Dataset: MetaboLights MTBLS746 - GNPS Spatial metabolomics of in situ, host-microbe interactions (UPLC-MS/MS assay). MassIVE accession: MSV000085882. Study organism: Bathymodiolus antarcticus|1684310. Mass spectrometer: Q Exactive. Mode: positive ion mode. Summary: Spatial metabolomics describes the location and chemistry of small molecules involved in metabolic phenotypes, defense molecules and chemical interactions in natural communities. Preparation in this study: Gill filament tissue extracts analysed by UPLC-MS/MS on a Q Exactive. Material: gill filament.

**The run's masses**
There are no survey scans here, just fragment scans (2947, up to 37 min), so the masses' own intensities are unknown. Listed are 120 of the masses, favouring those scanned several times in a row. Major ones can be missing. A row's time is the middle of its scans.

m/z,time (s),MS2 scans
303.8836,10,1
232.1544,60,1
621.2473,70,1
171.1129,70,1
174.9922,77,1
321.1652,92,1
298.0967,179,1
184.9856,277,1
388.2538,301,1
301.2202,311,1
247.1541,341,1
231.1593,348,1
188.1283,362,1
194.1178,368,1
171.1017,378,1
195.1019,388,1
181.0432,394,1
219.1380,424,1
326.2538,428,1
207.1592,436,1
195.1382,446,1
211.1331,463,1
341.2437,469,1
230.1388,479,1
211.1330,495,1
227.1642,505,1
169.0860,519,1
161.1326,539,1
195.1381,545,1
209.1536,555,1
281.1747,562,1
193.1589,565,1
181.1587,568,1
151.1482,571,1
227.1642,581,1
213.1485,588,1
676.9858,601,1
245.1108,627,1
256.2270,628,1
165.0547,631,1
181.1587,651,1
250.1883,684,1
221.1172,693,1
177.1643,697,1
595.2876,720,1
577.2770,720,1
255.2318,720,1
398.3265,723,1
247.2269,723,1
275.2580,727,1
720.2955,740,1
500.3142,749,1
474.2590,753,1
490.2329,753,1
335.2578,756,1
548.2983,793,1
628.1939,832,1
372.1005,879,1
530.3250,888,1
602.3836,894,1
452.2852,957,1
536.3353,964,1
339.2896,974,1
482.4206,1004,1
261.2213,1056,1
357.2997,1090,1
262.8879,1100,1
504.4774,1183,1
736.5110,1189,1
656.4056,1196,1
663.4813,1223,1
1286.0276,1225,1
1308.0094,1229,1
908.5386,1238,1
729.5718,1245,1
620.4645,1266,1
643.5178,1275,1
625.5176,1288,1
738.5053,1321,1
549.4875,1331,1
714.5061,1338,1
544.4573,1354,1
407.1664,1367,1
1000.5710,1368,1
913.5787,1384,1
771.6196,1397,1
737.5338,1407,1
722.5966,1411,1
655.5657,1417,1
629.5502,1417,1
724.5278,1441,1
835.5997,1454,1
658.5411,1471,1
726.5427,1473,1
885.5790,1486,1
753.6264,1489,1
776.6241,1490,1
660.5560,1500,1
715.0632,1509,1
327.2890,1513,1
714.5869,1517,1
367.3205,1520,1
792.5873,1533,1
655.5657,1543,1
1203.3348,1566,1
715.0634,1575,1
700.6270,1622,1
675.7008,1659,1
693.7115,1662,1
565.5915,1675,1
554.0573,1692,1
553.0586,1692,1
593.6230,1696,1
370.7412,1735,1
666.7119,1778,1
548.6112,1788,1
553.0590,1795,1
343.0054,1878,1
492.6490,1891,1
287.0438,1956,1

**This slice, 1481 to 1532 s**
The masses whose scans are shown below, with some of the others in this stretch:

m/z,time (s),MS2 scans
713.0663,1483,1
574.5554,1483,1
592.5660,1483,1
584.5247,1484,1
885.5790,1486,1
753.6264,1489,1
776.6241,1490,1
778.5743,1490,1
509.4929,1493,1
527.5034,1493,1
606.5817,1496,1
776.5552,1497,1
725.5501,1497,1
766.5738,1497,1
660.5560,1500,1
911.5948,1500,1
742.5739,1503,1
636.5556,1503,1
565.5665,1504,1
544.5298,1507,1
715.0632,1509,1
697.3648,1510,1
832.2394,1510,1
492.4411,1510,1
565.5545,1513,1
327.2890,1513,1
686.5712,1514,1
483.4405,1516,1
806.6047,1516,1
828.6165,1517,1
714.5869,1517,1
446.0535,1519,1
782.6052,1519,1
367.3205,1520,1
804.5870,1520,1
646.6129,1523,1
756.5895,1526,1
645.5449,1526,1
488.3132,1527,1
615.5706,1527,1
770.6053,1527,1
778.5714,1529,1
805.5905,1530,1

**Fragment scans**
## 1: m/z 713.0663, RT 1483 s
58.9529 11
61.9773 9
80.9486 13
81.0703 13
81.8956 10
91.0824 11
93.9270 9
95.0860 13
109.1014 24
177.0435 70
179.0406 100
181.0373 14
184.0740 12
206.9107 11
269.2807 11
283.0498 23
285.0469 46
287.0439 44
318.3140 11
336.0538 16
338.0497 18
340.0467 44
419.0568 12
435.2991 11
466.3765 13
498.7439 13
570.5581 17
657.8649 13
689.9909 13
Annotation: By mass alone: 109.1014 C8H13+, 95.0860 C7H11+, 81.0703 C6H9+. No confident formula. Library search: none.

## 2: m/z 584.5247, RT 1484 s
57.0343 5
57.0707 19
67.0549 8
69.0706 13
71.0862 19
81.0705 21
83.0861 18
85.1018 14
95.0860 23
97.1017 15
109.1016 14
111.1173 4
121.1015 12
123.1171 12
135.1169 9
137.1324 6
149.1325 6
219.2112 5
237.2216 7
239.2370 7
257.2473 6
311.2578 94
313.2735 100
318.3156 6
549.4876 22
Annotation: Lipid: DG 16:0_16:1 (C35H66O5, [M+NH4]+). Chain lengths come from the fragments; sn-positions and double-bond positions are open.

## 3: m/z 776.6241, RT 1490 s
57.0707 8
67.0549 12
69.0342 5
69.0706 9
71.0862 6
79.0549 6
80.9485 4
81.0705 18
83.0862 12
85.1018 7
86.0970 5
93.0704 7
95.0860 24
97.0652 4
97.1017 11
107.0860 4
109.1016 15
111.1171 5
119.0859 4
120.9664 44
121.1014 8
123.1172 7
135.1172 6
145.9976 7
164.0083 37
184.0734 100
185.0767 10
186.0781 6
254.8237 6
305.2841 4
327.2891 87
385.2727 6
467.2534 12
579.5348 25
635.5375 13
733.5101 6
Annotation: Fragments are those of a monogalactosyldiacylglycerol. Mass fits MGDG 17:0_17:0, C43H82O10, as [M+NH4]+. The spectrum gives chain length, not branching or attachment site.

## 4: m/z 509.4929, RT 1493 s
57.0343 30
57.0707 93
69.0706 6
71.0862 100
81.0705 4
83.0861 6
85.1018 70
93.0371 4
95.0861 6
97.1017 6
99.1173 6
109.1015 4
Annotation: Ion formula probably C33H65O3+.

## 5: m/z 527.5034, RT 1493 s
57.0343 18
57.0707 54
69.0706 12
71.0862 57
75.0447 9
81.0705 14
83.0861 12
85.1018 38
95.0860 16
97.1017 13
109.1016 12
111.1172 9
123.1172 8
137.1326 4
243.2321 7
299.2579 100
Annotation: The ion is C33H67O4+. Likely class: Glycerolipids.

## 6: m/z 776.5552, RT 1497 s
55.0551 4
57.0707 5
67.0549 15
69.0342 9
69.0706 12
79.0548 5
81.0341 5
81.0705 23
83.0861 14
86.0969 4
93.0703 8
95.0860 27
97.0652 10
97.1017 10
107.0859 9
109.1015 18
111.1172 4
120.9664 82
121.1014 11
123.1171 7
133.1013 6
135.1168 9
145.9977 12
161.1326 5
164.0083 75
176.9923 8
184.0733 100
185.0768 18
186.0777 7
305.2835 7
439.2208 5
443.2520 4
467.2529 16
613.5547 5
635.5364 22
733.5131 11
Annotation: Precursor loses C2H8NO4P to 635.5364. Ion formula probably C43H80NNaO7P+.

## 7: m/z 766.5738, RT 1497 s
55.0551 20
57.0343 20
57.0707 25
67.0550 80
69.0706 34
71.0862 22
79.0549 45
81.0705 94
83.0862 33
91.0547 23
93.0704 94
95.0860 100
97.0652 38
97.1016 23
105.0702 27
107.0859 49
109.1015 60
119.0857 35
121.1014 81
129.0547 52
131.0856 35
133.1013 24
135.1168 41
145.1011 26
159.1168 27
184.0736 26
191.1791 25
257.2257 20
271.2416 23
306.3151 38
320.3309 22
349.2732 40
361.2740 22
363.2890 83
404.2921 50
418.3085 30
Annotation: The ion is C44H81NO7P+. Likely class: Glycerophospholipids.

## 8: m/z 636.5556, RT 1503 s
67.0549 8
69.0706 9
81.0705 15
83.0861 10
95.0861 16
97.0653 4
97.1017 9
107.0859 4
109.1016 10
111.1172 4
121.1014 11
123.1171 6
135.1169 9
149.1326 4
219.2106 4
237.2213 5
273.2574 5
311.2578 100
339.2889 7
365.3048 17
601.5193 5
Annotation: DG 16:1_20:2, C39H70O5, [M+NH4]+; diacylglycerol by its class-specific fragments. Chain lengths come from the fragments; sn-positions and double-bond positions are open.

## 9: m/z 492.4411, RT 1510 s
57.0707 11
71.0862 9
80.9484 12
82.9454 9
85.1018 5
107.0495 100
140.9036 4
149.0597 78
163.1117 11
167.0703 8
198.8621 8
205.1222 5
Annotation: C31H58NO3+; most likely C31H54O3 as [M+NH4]+. No structure assigned. Likely class: Fatty Acyls.
Structure candidates for C31H54O3 [M+NH4]+, most likely first: octadecyl 3-(3-tert-butyl-4-hydroxyphenyl)propanoate, CCCCCCCCCCCCCCCCCCOC(=O)CCc1ccc(O)c(C(C)(C)C)c1, p=0.24; tetradecyl 3-(3,5-ditert-butyl-4-hydroxyphenyl)propanoate, CCCCCCCCCCCCCCOC(=O)CCc1cc(C(C)(C)C)c(O)c(C(C)(C)C)c1, p=0.15; octadecan-2-yl 3-(3-tert-butyl-4-hydroxyphenyl)propanoate, CCCCCCCCCCCCCCCCC(C)OC(=O)CCc1ccc(O)c(C(C)(C)C)c1, p=0.04; not listed, p=0.57

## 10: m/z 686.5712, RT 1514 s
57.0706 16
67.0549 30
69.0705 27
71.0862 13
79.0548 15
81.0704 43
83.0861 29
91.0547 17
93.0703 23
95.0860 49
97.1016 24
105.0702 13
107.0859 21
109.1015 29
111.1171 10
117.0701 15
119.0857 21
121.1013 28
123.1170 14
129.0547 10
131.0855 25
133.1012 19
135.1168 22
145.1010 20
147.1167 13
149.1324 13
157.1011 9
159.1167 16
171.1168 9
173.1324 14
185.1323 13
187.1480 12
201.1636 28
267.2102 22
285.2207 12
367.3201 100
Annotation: The ion is C43H76NO5+. Likely class: Glycerolipids.

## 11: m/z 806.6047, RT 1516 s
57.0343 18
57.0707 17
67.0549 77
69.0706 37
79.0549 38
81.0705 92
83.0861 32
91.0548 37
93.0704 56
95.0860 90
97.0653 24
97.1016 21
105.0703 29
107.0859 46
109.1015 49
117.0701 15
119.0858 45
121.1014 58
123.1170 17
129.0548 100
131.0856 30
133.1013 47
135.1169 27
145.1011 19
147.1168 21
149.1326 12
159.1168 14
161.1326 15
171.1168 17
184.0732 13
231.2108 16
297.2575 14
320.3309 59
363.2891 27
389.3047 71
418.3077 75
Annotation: Ion formula probably C47H85NO7P+.

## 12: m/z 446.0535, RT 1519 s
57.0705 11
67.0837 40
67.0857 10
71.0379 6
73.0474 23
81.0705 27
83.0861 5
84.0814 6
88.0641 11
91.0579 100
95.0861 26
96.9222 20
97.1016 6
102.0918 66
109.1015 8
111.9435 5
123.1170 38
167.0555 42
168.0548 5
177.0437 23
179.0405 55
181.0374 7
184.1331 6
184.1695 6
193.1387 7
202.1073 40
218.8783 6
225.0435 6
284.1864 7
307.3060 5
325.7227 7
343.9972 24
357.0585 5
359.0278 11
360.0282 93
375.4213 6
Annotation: By mass alone: 123.1170 C9H15+, 102.0918 C5H12NO+, 95.0861 C7H11+, 81.0705 C6H9+, 57.0705 C4H9+. Candidate ion formulas, none certain: C20H16NO9S+, score 0.19. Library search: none.

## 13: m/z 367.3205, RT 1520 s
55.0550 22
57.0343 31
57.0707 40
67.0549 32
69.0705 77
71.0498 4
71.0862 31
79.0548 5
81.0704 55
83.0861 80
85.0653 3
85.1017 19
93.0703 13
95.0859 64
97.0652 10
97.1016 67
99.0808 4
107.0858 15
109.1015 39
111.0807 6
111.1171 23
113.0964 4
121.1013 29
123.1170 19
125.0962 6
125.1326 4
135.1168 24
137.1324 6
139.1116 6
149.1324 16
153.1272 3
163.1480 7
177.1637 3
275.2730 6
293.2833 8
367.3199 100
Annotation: The ion is C23H43O3+. Likely class: Glycerolipids.

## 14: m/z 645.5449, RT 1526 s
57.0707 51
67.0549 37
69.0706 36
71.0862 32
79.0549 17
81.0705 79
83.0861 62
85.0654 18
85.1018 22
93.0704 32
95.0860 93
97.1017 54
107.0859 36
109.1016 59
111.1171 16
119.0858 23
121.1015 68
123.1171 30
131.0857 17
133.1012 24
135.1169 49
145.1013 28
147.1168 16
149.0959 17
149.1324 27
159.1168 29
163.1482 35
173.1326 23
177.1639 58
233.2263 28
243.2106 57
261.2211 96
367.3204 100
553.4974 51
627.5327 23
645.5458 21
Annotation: C41H73O5+; most likely C41H72O5 as [M+H]+. No structure assigned. Likely class: Glycerolipids.

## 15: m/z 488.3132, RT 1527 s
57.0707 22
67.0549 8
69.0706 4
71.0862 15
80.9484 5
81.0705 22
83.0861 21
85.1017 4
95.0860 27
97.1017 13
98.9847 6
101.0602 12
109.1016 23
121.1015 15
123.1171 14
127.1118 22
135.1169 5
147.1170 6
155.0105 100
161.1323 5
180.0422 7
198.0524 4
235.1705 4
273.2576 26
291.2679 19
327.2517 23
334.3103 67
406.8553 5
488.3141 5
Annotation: By mass alone: 109.1016 C8H13+, 95.0860 C7H11+, 83.0861 C6H11+, 81.0705 C6H9+, 57.0707 C4H9+. No confident formula. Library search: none.

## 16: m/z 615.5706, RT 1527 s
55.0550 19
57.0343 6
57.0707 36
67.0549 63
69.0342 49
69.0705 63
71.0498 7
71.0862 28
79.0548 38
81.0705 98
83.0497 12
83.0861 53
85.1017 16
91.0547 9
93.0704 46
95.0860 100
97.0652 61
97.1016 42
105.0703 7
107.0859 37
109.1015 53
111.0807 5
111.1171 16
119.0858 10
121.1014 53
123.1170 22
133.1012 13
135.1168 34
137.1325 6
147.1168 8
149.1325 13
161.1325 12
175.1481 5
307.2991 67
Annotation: Ion formula probably C41H75O3+.
Structure candidates for C41H74O3 [M+H]+, most likely first: CCCCCC=CCC=CCCCCCCCCC1(CCCCCCCCC=CCC=CCCCCC)OCC(CCO)O1, p=0.41; not listed, p=0.59

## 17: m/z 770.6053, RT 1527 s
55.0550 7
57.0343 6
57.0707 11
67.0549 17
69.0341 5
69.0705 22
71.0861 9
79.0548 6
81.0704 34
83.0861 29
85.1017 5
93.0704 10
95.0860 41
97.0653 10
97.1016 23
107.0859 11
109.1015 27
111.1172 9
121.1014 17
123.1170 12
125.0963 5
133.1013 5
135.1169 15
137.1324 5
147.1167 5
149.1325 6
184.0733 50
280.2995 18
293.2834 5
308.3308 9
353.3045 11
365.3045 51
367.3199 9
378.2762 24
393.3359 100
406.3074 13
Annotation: Ion formula probably C44H85NO7P+. Likely class: Glycerophospholipids.

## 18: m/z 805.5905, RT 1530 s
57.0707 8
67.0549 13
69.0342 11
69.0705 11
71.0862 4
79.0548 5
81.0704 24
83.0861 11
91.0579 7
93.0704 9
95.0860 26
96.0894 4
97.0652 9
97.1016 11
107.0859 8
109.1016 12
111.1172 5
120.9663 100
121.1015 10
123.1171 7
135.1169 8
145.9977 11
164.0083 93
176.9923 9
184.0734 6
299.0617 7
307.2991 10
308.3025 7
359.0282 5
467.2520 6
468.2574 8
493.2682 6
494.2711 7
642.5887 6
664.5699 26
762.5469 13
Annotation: By mass alone: 109.1016 C8H13+, 95.0860 C7H11+, 83.0861 C6H11+, 81.0704 C6H9+, 67.0549 C5H7+. No confident formula. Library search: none.

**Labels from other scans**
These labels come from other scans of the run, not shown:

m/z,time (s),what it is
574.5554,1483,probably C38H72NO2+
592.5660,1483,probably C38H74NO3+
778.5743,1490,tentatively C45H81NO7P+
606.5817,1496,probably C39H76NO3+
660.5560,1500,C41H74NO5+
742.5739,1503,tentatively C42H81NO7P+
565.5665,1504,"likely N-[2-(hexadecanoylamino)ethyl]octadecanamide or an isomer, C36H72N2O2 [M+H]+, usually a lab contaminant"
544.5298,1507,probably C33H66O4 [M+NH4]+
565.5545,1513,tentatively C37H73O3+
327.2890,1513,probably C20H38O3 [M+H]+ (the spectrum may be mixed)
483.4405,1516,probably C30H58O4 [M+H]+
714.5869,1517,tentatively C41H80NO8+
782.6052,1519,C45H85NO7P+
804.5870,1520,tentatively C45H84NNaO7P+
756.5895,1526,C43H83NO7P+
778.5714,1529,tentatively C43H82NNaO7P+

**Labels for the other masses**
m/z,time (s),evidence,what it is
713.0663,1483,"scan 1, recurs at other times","unlabelled (perhaps background, or a peak's tail)"
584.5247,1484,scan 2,"DG 16:0_16:1, C35H66O5 [M+NH4]+"
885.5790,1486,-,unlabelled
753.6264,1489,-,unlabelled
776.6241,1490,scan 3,"MGDG 17:0_17:0, C43H82O10 [M+NH4]+"
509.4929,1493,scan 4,tentatively C33H65O3+
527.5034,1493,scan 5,C33H67O4+
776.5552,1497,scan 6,tentatively C43H80NNaO7P+
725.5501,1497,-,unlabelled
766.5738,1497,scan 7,C44H81NO7P+
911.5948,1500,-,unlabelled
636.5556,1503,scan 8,"DG 16:1_20:2, C39H70O5 [M+NH4]+"
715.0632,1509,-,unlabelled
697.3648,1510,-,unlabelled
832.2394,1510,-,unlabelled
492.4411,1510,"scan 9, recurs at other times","probably C31H54O3 [M+NH4]+ (perhaps background, or a peak's tail)"
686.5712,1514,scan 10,C43H76NO5+
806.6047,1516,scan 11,tentatively C47H85NO7P+
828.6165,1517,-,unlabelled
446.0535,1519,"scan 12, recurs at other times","unlabelled (perhaps background, or a peak's tail)"
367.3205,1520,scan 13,C23H43O3+
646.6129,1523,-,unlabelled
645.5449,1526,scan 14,probably C41H72O5 [M+H]+
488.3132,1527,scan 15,unlabelled
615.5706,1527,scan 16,tentatively C41H75O3+
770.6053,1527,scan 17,tentatively C44H85NO7P+
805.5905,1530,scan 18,unlabelled